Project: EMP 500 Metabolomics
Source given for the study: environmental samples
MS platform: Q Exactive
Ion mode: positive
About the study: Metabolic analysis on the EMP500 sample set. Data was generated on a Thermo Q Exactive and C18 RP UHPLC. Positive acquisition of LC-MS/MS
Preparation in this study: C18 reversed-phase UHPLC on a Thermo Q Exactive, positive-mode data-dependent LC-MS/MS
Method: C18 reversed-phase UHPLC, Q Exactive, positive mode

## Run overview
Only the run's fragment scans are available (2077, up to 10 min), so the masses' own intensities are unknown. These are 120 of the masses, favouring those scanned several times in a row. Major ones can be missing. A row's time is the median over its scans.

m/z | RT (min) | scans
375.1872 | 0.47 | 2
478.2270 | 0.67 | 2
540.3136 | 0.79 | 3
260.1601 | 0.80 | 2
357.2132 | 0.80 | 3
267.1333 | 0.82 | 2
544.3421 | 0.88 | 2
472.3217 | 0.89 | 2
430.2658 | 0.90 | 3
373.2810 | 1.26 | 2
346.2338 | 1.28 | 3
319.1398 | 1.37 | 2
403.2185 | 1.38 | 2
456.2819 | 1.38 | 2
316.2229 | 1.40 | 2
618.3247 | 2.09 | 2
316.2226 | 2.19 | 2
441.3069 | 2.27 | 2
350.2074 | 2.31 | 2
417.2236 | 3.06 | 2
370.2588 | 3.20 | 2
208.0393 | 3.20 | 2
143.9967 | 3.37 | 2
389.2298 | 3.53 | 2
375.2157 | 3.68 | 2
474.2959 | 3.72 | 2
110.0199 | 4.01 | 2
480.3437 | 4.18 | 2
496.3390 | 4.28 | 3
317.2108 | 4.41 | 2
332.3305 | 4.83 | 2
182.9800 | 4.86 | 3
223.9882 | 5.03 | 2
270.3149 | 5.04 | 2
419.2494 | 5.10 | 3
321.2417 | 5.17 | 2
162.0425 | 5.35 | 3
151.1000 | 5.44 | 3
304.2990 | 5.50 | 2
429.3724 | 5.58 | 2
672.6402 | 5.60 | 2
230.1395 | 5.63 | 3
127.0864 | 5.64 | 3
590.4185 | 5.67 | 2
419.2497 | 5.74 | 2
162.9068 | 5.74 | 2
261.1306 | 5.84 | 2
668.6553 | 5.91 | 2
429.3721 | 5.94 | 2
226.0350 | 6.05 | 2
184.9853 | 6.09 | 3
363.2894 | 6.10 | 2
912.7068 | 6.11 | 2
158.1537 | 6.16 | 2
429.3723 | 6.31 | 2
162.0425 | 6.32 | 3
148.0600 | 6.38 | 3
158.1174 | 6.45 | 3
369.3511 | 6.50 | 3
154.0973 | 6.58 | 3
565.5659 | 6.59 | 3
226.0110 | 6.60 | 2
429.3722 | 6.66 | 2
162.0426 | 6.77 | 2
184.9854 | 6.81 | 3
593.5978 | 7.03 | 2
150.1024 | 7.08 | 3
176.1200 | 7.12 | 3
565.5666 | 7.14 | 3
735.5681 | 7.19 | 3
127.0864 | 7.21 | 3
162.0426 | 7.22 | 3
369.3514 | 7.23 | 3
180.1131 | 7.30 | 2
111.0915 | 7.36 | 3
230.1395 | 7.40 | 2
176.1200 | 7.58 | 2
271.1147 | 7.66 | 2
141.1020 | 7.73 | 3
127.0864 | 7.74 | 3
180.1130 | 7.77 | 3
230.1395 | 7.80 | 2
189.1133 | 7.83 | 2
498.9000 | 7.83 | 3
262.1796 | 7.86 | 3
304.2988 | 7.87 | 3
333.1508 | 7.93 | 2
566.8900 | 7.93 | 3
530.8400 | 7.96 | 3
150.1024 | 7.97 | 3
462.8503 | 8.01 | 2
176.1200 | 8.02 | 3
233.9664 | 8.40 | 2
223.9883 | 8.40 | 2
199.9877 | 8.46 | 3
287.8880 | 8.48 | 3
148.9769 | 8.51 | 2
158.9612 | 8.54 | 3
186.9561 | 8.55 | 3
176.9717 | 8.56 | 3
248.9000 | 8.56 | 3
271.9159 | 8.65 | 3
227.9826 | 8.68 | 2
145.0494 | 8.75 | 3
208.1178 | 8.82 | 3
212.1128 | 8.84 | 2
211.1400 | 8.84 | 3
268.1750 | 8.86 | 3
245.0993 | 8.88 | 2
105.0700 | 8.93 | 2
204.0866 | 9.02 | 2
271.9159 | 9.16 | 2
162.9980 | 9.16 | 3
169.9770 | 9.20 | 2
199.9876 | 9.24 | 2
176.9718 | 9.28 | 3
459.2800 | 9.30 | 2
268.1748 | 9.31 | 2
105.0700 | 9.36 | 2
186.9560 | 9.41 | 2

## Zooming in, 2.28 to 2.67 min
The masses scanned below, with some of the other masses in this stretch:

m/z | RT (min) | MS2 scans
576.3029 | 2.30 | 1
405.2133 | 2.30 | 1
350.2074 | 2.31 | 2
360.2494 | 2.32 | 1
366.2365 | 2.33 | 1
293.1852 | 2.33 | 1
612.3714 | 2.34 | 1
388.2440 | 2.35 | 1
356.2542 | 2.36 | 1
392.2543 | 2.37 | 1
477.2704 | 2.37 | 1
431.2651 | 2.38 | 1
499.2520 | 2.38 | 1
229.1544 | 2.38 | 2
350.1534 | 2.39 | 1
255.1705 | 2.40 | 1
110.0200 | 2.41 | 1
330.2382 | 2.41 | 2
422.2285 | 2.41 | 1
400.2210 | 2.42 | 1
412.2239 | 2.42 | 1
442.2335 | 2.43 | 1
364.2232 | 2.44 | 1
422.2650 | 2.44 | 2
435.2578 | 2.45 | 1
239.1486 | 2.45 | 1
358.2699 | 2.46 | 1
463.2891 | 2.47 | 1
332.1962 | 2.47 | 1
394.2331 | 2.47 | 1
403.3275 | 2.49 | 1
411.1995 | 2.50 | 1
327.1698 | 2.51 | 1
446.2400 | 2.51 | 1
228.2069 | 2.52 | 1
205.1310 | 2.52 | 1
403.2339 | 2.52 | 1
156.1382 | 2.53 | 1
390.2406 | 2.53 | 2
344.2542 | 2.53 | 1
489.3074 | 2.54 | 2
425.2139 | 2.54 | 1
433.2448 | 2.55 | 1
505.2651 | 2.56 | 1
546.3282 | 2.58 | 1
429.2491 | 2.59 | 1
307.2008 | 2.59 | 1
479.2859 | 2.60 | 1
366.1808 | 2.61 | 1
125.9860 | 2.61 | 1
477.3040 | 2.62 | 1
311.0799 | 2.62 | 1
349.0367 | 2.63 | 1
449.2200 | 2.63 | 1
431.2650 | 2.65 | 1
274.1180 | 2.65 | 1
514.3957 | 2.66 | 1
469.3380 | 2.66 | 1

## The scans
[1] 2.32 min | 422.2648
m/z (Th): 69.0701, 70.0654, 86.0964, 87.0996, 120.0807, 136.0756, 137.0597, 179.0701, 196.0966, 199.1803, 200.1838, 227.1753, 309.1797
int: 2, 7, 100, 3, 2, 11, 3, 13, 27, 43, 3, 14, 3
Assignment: Likely formula C22H35N3O5 ([M+H]+, ion C22H36N3O5+). (p = 1.00). Class: Polypeptides.
Fragment ions:
70.0654: C4H8N+
86.0964: C5H12N+
136.0756: C8H10NO+
179.0701: C10H11O3+
196.0966: C10H14NO3+
199.1803: C11H23N2O+
227.1753: C12H23N2O2+ (C10H13NO3 lost)

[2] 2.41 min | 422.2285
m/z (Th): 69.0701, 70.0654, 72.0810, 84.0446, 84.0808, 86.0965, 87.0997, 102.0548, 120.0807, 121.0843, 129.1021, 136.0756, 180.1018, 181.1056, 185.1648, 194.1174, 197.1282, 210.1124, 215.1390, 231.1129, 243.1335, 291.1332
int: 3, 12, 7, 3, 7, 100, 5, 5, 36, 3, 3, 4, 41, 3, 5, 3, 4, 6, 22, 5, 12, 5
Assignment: Likely formula C21H31N3O6 ([M+H]+, ion C21H32N3O6+). (p = 0.93). Class: Polypeptides.
Fragment ions:
70.0654: C4H8N+
72.0810: C4H10N+
84.0808: C5H10N+
86.0965: C5H12N+
102.0548: C4H8NO2+
120.0807: C8H10N+
136.0756: C8H10NO+
180.1018: C10H14NO2+
185.1648: C10H21N2O+
210.1124: C11H16NO3+
215.1390: C10H19N2O3+
231.1129: C13H15N2O2+ (C8H17NO4 lost)
243.1335: C11H19N2O4+ (C10H13NO2 lost)
291.1332: C15H19N2O4+ (C6H13NO2 lost)

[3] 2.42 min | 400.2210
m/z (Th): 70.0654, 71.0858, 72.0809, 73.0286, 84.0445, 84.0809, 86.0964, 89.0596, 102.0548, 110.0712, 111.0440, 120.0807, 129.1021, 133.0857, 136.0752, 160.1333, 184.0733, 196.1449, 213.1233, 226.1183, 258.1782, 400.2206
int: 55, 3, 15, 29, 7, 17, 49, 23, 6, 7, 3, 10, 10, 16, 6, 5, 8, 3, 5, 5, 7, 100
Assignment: Fragments with one fitting formula: 160.1333 C8H18NO2+, 133.0857 C6H13O3+, 129.1021 C6H13N2O+, 120.0807 C8H10N+, 111.0440 C6H7O2+, 110.0712 C5H8N3+, 102.0548 C4H8NO2+, 89.0596 C4H9O2+, 86.0964 C5H12N+, 84.0809 C5H10N+, 84.0445 C4H6NO+, 73.0286 C3H5O2+, 72.0809 C4H10N+, 71.0858 C5H11+, 70.0654 C4H8N+. Commonly read as 133.0857 (polyethylene glycol unit), 120.0807 (phenylalanine immonium), 89.0596 (polyethylene glycol unit), though other structures fit.

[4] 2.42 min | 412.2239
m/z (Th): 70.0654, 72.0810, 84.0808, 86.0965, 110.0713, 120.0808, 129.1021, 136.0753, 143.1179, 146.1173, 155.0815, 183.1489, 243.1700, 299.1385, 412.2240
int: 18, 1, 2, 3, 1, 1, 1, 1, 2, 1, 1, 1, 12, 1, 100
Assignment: Ion formula probably C23H30N3O4+. This scan alone may not settle the call. (p = 0.59).
Chance of each structure for C23H29N3O4 [M+H]+:
21% Val-Phe-Phe, CC(C)C(N)C(=O)NC(Cc1ccccc1)C(=O)NC(Cc1ccccc1)C(=O)O
79% something else
Fragment ions:
70.0654: C4H8N+
72.0810: C4H10N+
84.0808: C5H10N+
86.0965: C5H12N+
110.0713: C5H8N3+
120.0808: C8H10N+
129.1021: C6H13N2O+
143.1179: C7H15N2O+
146.1173: C7H16NO2+
243.1700: C12H23N2O3+ (C11H7NO lost)
299.1385: C17H19N2O3+ (C6H11NO lost)
412.2240: precursor

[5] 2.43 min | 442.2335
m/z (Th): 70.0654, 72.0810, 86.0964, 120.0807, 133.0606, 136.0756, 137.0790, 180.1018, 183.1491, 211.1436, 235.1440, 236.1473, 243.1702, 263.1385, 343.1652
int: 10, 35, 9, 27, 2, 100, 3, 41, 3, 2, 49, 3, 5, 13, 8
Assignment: Likely formula C24H31N3O5 ([M+H]+, ion C24H32N3O5+). (p = 1.00). Class: Polypeptides.
Chance of each structure for C24H31N3O5 [M+H]+:
24% COC(=O)C(Cc1ccccc1)NC(=O)C(Cc1ccc(O)cc1)NC(=O)C(N)C(C)C (in silico)
76% something else
Fragment ions:
70.0654: C4H8N+
72.0810: C4H10N+
86.0964: C5H12N+
120.0807: C8H10N+
136.0756: C8H10NO+
180.1018: C10H14NO2+
235.1440: C13H19N2O2+
243.1702: C12H23N2O3+ (C12H9NO2 lost)
263.1385: C14H19N2O3+ (C10H13NO2 lost)
343.1652: C19H23N2O4+ (C5H9NO lost)

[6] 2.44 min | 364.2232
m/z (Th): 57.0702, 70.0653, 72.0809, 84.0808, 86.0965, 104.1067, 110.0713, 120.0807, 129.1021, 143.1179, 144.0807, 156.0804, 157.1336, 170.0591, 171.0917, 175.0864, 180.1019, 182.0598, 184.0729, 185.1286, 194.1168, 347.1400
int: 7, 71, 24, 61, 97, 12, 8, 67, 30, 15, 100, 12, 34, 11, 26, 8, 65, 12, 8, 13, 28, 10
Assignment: Likely formula C19H29N3O4 ([M+H]+, ion C19H30N3O4+). This scan alone may not settle the call. (p = 0.78).
Chance of each structure for C19H29N3O4 [M+H]+:
10% COC(=O)C(CC(C)C)NC(=O)C(Cc1ccccc1)NC(=O)C(C)N (in silico)
90% something else
Fragment ions:
57.0702: C4H9+
70.0653: C4H8N+
72.0809: C4H10N+
84.0808: C5H10N+
86.0965: C5H12N+
104.1067: C5H14NO+
110.0713: C5H8N3+
120.0807: C8H10N+
129.1021: C6H13N2O+
143.1179: C7H15N2O+
144.0807: C10H10N+
156.0804: C11H10N+
157.1336: C8H17N2O+
170.0591: C11H8NO+
171.0917: C11H11N2+ (C8H19NO4 lost)
175.0864: C10H11N2O+ (C9H19NO3 lost)
180.1019: C10H14NO2+ (C9H16N2O2 lost)
182.0598: C12H8NO+
185.1286: C9H17N2O2+ (C10H13NO2 lost)
194.1168: C11H16NO2+ (C8H14N2O2 lost)

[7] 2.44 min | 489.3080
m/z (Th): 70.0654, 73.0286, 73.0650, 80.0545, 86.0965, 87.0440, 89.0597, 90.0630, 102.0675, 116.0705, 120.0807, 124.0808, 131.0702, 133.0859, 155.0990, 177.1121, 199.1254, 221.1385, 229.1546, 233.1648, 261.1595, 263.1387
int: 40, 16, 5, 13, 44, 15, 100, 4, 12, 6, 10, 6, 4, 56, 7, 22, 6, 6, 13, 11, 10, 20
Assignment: Likely formula C26H40N4O5 ([M+H]+, ion C26H41N4O5+). This scan alone may not settle the call. (p = 0.85).
Fragment ions:
70.0654: C4H8N+
73.0286: C3H5O2+
73.0650: C4H9O+
86.0965: C5H12N+
87.0440: C4H7O2+
116.0705: C5H10NO2+
120.0807: C8H10N+
131.0702: C6H11O3+
229.1546: C11H21N2O3+
233.1648: C14H21N2O+
261.1595: C15H21N2O2+
263.1387: C14H19N2O3+

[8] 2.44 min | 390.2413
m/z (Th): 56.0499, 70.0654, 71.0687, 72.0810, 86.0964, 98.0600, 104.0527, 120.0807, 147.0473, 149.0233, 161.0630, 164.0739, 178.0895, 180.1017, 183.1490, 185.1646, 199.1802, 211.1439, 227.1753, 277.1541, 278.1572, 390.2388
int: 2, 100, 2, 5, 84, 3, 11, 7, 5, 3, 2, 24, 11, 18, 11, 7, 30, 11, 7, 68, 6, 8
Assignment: Likely formula C18H35N3O4S ([M+H]+, ion C18H36N3O4S+). This scan alone may not settle the call. (p = 0.75).
Fragment ions:
70.0654: C4H8N+
72.0810: C4H10N+
86.0964: C5H12N+
104.0527: C4H10NS+
120.0807: C8H10N+
147.0473: C6H11O2S+
164.0739: C6H14NO2S+
178.0895: C7H16NO2S+
180.1017: C10H14NO2+
183.1490: C10H19N2O+
185.1646: C10H21N2O+
199.1802: C11H23N2O+ (C7H13NO3S lost)
211.1439: C11H19N2O2+ (C7H17NO2S lost)
227.1753: C12H23N2O2+ (C6H13NO2S lost)
390.2388: precursor

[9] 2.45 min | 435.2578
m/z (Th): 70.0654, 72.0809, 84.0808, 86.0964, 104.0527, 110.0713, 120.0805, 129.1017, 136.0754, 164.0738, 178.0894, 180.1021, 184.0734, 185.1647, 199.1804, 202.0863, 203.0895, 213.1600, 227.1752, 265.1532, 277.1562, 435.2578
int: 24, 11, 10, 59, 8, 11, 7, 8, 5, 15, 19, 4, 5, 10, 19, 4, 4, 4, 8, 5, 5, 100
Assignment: Ion formula probably C22H35N4O5+. This scan alone may not settle the call. (p = 0.72).
Fragment ions:
70.0654: C4H8N+
72.0809: C4H10N+
84.0808: C5H10N+
86.0964: C5H12N+
110.0713: C5H8N3+
120.0805: C8H10N+
129.1017: C6H13N2O+
136.0754: C8H10NO+
180.1021: C10H14NO2+
185.1647: C10H21N2O+
199.1804: C11H23N2O+
202.0863: C12H12NO2+
213.1600: C11H21N2O2+
227.1752: C12H23N2O2+
435.2578: precursor

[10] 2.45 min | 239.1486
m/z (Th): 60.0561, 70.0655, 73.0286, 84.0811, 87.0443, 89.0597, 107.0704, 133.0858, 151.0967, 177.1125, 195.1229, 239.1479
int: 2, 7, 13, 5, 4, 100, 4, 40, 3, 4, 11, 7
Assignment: Composition C10H23O6+; not identified further. (p = 1.00). Class: Organooxygen compounds.
Fragment ions:
73.0286: C3H5O2+
87.0443: C4H7O2+
89.0597: C4H9O2+ (C6H14O4 lost)
107.0704: C4H11O3+ (C6H12O3 lost)
133.0858: C6H13O3+ (C4H10O3 lost)
177.1125: C8H17O4+ (C2H6O2 lost)
195.1229: C8H19O5+ (C2H4O lost)
239.1479: precursor

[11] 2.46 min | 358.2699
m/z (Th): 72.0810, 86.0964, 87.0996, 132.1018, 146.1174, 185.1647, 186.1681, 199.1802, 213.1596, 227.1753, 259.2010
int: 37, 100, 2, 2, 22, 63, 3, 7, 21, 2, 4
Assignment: Likely formula C18H35N3O4 ([M+H]+, ion C18H36N3O4+). (p = 0.99). Class: Polypeptides.
Fragment ions:
72.0810: C4H10N+
86.0964: C5H12N+
146.1174: C7H16NO2+
185.1647: C10H21N2O+ (C8H15NO3 lost)
199.1802: C11H23N2O+ (C7H13NO3 lost)
213.1596: C11H21N2O2+ (C7H15NO2 lost)

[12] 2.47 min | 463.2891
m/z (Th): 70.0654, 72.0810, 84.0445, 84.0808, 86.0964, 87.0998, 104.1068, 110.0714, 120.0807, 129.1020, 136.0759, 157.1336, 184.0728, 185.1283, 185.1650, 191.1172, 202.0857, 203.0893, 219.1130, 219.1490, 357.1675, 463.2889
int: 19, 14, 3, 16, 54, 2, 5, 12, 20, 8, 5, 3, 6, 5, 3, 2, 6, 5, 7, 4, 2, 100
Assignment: Likely formula C24H38N4O5 ([M+H]+, ion C24H39N4O5+). (p = 0.86). Class: Polypeptides. This scan alone may not settle the call.
Fragment ions:
70.0654: C4H8N+
72.0810: C4H10N+
84.0445: C4H6NO+
84.0808: C5H10N+
86.0964: C5H12N+
104.1068: C5H14NO+
110.0714: C5H8N3+
120.0807: C8H10N+
129.1020: C6H13N2O+
136.0759: C8H10NO+
157.1336: C8H17N2O+
185.1283: C9H17N2O2+
185.1650: C10H21N2O+
191.1172: C11H15N2O+
202.0857: C12H12NO2+
219.1130: C12H15N2O2+
219.1490: C13H19N2O+
463.2889: precursor

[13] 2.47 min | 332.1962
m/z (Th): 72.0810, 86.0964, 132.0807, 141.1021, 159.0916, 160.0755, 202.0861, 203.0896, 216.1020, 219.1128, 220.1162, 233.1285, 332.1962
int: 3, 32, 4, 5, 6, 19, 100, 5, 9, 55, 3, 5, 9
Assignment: [M+H]+ of C18H25N3O3; a weak lead is COC(=O)C(Cc1c[nH]c2ccccc12)NC(=O)C(N)CC(C)C or something close to it. (p = 0.60). Class: Carboxylic acids and derivatives.
Fragment ions:
86.0964: C5H12N+
132.0807: C9H10N+
141.1021: C7H13N2O+ (C11H13NO2 lost)
159.0916: C10H11N2+ (C8H15NO3 lost)
160.0755: C10H10NO+ (C8H16N2O2 lost)
202.0861: C12H12NO2+ (C6H14N2O lost)
216.1020: C13H14NO2+ (C5H12N2O lost)
219.1128: C12H15N2O2+ (C6H11NO lost)
233.1285: C13H17N2O2+ (C5H9NO lost)
332.1962: precursor

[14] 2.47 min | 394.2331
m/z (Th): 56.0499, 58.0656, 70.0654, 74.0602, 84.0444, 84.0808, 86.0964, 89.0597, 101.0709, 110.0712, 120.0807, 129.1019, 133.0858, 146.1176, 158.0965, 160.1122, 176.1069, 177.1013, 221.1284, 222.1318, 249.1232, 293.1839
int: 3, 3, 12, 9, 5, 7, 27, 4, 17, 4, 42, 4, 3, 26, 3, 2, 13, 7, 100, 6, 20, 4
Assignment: Likely formula C20H31N3O5 ([M+H]+, ion C20H32N3O5+). (p = 0.98).
Chance of each structure for C20H31N3O5 [M+H]+:
15% COC(=O)C(CC(C)C)NC(=O)C(Cc1ccccc1)NC(=O)C(N)C(C)O (in silico)
6% CCC(C)C(NC(=O)C(Cc1ccccc1)NC(=O)C(N)C(C)O)C(=O)OC (in silico)
79% something else
Fragment ions:
70.0654: C4H8N+
74.0602: C3H8NO+
84.0444: C4H6NO+
84.0808: C5H10N+
86.0964: C5H12N+
101.0709: C4H9N2O+
120.0807: C8H10N+
146.1176: C7H16NO2+
176.1069: C11H14NO+
177.1013: C10H13N2O+
221.1284: C12H17N2O2+ (C8H15NO3 lost)
249.1232: C13H17N2O3+ (C7H15NO2 lost)

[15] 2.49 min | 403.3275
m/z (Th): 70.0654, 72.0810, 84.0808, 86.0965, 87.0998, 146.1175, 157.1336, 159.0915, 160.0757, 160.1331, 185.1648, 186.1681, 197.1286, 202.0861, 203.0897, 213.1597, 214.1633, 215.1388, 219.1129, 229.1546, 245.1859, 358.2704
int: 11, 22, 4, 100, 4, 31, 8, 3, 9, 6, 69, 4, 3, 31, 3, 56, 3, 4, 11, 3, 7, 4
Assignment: Fragments with one fitting formula: 160.1331 C8H18NO2+, 157.1336 C8H17N2O+, 146.1175 C7H16NO2+, 86.0965 C5H12N+, 72.0810 C4H10N+, 70.0654 C4H8N+.

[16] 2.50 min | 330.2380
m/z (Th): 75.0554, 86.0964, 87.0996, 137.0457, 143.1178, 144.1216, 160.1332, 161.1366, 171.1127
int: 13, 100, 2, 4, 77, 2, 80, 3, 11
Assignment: Likely formula C16H31N3O4 ([M+H]+, ion C16H32N3O4+). (p = 0.99).
Fragment ions:
75.0554: C2H7N2O+
86.0964: C5H12N+
143.1178: C7H15N2O+ (C9H17NO3 lost)
160.1332: C8H18NO2+ (C8H14N2O2 lost)
171.1127: C8H15N2O2+ (C8H17NO2 lost)

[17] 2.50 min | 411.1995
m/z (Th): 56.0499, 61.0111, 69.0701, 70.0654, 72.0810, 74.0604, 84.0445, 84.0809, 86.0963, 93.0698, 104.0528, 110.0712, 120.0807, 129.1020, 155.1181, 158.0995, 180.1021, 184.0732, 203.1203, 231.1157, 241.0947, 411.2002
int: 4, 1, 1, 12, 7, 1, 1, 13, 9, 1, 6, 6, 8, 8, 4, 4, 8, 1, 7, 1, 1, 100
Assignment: Fragments with one fitting formula: 155.1181 C8H15N2O+, 129.1020 C6H13N2O+, 120.0807 C8H10N+, 110.0712 C5H8N3+, 93.0698 C7H9+, 86.0963 C5H12N+, 84.0809 C5H10N+, 84.0445 C4H6NO+, 74.0604 C3H8NO+, 72.0810 C4H10N+, 70.0654 C4H8N+, 69.0701 C5H9+, 56.0499 C3H6N+. Commonly read as 120.0807 (phenylalanine immonium), 110.0712 (histidine immonium), 84.0809 (lysine or pipecolate immonium), though other structures fit.

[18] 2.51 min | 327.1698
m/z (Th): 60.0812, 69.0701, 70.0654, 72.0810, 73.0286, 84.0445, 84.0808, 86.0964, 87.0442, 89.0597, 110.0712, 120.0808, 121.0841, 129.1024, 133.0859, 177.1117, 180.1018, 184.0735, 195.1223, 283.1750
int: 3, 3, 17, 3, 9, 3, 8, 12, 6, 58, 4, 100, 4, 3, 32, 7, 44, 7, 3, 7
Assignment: Ion formula probably C19H23N2O3+. (p = 0.65). Class: Carboxylic acids and derivatives.
Chance of each structure for C19H22N2O3 [M+H]+:
21% COC(=O)C(Cc1ccccc1)NC(=O)C(N)Cc1ccccc1
79% something else
Fragment ions:
70.0654: C4H8N+
73.0286: C3H5O2+
84.0808: C5H10N+
86.0964: C5H12N+
87.0442: C4H7O2+
120.0808: C8H10N+
180.1018: C10H14NO2+ (C9H9NO lost)

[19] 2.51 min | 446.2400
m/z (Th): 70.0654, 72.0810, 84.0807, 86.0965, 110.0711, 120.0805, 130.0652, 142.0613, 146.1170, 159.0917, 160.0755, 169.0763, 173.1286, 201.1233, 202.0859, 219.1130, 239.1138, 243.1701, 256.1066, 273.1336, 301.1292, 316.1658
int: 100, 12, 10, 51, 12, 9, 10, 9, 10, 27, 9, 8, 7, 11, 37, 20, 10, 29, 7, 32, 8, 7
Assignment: Fragments with one fitting formula: 173.1286 C8H17N2O2+, 159.0917 C10H11N2+, 130.0652 C9H8N+, 120.0805 C8H10N+, 110.0711 C5H8N3+, 86.0965 C5H12N+, 84.0807 C5H10N+, 72.0810 C4H10N+, 70.0654 C4H8N+. Commonly read as 159.0917 (tryptophan immonium), 86.0965 (leucine or isoleucine immonium), 70.0654 (proline immonium), though other structures fit.

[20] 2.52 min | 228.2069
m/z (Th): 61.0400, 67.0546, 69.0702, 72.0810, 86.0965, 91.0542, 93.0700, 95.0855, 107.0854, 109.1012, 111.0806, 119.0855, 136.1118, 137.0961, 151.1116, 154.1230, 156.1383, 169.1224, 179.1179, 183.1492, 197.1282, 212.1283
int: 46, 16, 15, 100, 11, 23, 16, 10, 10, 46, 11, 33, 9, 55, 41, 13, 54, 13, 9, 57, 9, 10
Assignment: Composition C12H26N3O+; not identified further. This scan alone may not settle the call. (p = 0.94).
Fragment ions:
67.0546: C5H7+ (C7H19N3O lost)
69.0702: C5H9+ (C7H17N3O lost)
72.0810: C4H10N+ (C8H16N2O lost)
86.0965: C5H12N+ (C7H14N2O lost)
91.0542: C7H7+
93.0700: C7H9+
95.0855: C7H11+ (C5H15N3O lost)
107.0854: C8H11+
109.1012: C8H13+ (C4H13N3O lost)
111.0806: C7H11O+ (C5H15N3 lost)
119.0855: C9H11+
136.1118: C9H14N+
154.1230: C9H16NO+ (C3H10N2 lost)
156.1383: C9H18NO+ (C3H8N2 lost)
183.1492: C10H19N2O+ (C2H7N lost)

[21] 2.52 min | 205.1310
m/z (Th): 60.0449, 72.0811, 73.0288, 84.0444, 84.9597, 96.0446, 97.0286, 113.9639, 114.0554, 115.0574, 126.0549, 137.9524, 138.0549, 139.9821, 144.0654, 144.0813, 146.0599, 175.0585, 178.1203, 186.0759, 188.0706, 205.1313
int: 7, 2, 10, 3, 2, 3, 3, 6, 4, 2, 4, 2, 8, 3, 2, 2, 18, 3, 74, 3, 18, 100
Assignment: Ion formula probably C10H18N2NaO+. (p = 0.73).
Fragment ions:
60.0449: C2H6NO+ (C8H12NNa lost)
84.0444: C4H6NO+ (C6H12NNa lost)
178.1203: C9H17NNaO+ (HCN lost)
205.1313: precursor

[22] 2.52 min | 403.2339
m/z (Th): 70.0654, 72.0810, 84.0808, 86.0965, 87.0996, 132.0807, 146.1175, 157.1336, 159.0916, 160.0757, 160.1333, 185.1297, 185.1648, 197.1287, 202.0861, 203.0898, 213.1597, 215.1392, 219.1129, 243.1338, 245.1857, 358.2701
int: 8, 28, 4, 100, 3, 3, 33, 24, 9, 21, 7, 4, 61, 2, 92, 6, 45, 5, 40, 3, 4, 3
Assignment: Ion formula probably C21H31N4O4+. (p = 0.55).
Fragment ions:
70.0654: C4H8N+
72.0810: C4H10N+
86.0965: C5H12N+
146.1175: C7H16NO2+
157.1336: C8H17N2O+
159.0916: C10H11N2+
160.0757: C10H10NO+
160.1333: C8H18NO2+
185.1648: C10H21N2O+
202.0861: C12H12NO2+
213.1597: C11H21N2O2+ (C10H10N2O2 lost)
215.1392: C10H19N2O3+ (C11H12N2O lost)
219.1129: C12H15N2O2+ (C9H16N2O2 lost)
245.1857: C12H25N2O3+ (C9H6N2O lost)

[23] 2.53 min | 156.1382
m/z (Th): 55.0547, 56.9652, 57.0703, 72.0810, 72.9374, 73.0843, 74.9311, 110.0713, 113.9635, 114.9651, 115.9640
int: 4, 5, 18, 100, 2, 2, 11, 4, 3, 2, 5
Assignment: Likely formula C9H17NO ([M+H]+, ion C9H18NO+). (p = 0.70).
Fragment ions:
55.0547: C4H7+ (C5H11NO lost)
57.0703: C4H9+ (C5H9NO lost)
72.0810: C4H10N+ (C5H8O lost)

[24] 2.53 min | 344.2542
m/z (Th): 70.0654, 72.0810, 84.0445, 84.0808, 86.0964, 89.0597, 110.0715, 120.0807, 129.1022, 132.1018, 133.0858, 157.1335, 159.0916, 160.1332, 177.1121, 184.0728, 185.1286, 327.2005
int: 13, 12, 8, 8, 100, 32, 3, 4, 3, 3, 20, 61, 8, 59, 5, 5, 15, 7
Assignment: Likely formula C17H33N3O4 ([M+H]+, ion C17H34N3O4+). (p = 0.94). Class: Polypeptides.
Fragment ions:
70.0654: C4H8N+
72.0810: C4H10N+
84.0445: C4H6NO+
84.0808: C5H10N+
86.0964: C5H12N+
120.0807: C8H10N+
157.1335: C8H17N2O+ (C9H17NO3 lost)
159.0916: C10H11N2+
160.1332: C8H18NO2+ (C9H16N2O2 lost)
185.1286: C9H17N2O2+ (C8H17NO2 lost)

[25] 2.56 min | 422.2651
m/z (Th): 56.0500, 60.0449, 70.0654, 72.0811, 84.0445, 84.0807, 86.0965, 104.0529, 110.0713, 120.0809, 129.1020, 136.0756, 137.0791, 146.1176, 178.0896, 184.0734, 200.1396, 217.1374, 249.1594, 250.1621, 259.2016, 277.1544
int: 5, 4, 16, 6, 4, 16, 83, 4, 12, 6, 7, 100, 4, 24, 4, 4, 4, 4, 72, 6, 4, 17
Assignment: Likely formula C22H35N3O5 ([M+H]+, ion C22H36N3O5+). (p = 0.97).
Fragment ions:
56.0500: C3H6N+
60.0449: C2H6NO+
70.0654: C4H8N+
72.0811: C4H10N+
84.0807: C5H10N+
86.0965: C5H12N+
110.0713: C5H8N3+
120.0809: C8H10N+
129.1020: C6H13N2O+
136.0756: C8H10NO+
146.1176: C7H16NO2+
249.1594: C14H21N2O2+ (C8H15NO3 lost)
259.2016: C13H27N2O3+ (C9H9NO2 lost)
277.1544: C15H21N2O3+ (C7H15NO2 lost)

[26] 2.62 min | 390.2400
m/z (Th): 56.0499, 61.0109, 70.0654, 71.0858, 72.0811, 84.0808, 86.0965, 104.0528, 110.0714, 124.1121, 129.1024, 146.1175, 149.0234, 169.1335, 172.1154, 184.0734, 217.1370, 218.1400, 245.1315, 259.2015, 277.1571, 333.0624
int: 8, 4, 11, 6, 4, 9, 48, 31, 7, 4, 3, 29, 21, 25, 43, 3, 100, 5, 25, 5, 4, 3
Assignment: Likely formula C18H35N3O4S ([M+H]+, ion C18H36N3O4S+). (p = 0.97).
Fragment ions:
56.0499: C3H6N+
70.0654: C4H8N+
71.0858: C5H11+
72.0811: C4H10N+
84.0808: C5H10N+
86.0965: C5H12N+
104.0528: C4H10NS+
110.0714: C5H8N3+
146.1175: C7H16NO2+
149.0234: C8H5O3+
169.1335: C9H17N2O+
172.1154: C9H18NS+
217.1370: C10H21N2OS+ (C8H15NO3 lost)
245.1315: C11H21N2O2S+ (C7H15NO2 lost)
259.2015: C13H27N2O3+ (C5H9NOS lost)

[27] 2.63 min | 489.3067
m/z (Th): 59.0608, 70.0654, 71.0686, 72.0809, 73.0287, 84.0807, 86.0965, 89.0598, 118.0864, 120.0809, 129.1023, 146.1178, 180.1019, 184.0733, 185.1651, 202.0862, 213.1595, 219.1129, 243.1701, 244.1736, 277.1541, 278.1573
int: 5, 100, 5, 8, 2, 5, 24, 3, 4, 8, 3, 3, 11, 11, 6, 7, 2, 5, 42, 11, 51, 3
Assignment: Likely formula C26H40N4O5 ([M+H]+, ion C26H41N4O5+). (p = 0.90).
Chance of each structure for C26H40N4O5 [M+H]+:
10% COC(=O)C(Cc1ccccc1)NC(=O)C1CCCN1C(=O)C(NC(=O)C(N)CC(C)C)C(C)C (in silico)
90% something else
Fragment ions:
59.0608: C2H7N2+
70.0654: C4H8N+
72.0809: C4H10N+
84.0807: C5H10N+
86.0965: C5H12N+
118.0864: C5H12NO2+
120.0809: C8H10N+
180.1019: C10H14NO2+
185.1651: C10H21N2O+
202.0862: C12H12NO2+
219.1129: C12H15N2O2+
243.1701: C12H23N2O3+
277.1541: C15H21N2O3+

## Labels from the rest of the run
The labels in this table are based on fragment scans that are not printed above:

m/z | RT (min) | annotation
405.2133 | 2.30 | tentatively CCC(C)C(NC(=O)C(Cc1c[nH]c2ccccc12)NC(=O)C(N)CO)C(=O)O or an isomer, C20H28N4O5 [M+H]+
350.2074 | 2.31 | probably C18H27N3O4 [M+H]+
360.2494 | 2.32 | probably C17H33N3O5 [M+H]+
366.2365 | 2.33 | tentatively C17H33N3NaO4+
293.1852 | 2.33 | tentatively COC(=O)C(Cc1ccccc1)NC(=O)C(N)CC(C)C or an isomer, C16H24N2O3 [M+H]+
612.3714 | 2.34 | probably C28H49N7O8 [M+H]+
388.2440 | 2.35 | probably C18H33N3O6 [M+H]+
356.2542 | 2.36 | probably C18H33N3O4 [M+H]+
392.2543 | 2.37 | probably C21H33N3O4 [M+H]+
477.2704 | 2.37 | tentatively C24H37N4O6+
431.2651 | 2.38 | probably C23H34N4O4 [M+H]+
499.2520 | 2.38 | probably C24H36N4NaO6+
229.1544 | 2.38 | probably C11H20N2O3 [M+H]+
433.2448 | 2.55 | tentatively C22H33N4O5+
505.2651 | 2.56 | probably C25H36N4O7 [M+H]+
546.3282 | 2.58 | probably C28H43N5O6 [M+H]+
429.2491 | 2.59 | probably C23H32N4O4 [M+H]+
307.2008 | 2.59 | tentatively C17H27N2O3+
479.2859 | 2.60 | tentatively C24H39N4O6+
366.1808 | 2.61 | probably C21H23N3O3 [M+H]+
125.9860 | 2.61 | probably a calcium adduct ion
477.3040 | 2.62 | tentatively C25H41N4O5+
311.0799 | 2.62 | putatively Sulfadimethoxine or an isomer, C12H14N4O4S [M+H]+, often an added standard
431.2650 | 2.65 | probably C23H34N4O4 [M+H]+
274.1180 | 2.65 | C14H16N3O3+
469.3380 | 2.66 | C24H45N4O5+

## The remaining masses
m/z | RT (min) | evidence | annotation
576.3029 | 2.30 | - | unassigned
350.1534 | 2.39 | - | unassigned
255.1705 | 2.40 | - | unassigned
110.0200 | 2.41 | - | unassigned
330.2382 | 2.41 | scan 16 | probably C16H31N3O4 [M+H]+
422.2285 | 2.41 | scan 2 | probably C21H31N3O6 [M+H]+
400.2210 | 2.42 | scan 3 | unassigned
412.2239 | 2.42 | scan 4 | tentatively C23H30N3O4+
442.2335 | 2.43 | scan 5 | probably C24H31N3O5 [M+H]+
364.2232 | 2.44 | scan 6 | probably C19H29N3O4 [M+H]+
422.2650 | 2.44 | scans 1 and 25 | probably C22H35N3O5 [M+H]+
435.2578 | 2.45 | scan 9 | tentatively C22H35N4O5+
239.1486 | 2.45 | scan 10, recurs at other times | C10H23O6+ (perhaps background, or a peak's tail)
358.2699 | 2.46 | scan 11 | probably C18H35N3O4 [M+H]+
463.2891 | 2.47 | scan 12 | probably C24H38N4O5 [M+H]+
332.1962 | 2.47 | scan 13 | tentatively COC(=O)C(Cc1c[nH]c2ccccc12)NC(=O)C(N)CC(C)C or an isomer, C18H25N3O3 [M+H]+
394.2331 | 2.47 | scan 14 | probably C20H31N3O5 [M+H]+
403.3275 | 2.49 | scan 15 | unassigned
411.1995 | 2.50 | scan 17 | unassigned
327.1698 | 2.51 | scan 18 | tentatively C19H23N2O3+
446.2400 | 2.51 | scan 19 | unassigned
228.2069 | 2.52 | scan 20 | probably C12H26N3O+
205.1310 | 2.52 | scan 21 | tentatively C10H18N2NaO+
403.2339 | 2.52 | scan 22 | tentatively C21H31N4O4+
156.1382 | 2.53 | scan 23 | probably C9H17NO [M+H]+
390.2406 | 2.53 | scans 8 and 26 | probably C18H35N3O4S [M+H]+
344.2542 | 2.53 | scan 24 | probably C17H33N3O4 [M+H]+
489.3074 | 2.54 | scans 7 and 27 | probably C26H40N4O5 [M+H]+
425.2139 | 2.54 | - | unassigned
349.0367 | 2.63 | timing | probably [M+K]+ of the molecule that gives 311.0799 (putatively Sulfadimethoxine or an isomer), often an added standard
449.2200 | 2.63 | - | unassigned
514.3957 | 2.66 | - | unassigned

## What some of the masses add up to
- At 2.62 min, 2 masses probably come from one molecule, putatively Sulfadimethoxine or an isomer (C12H14N4O4S), often an added standard: 311.0799 [M+H]+ and 349.0367 [M+K]+.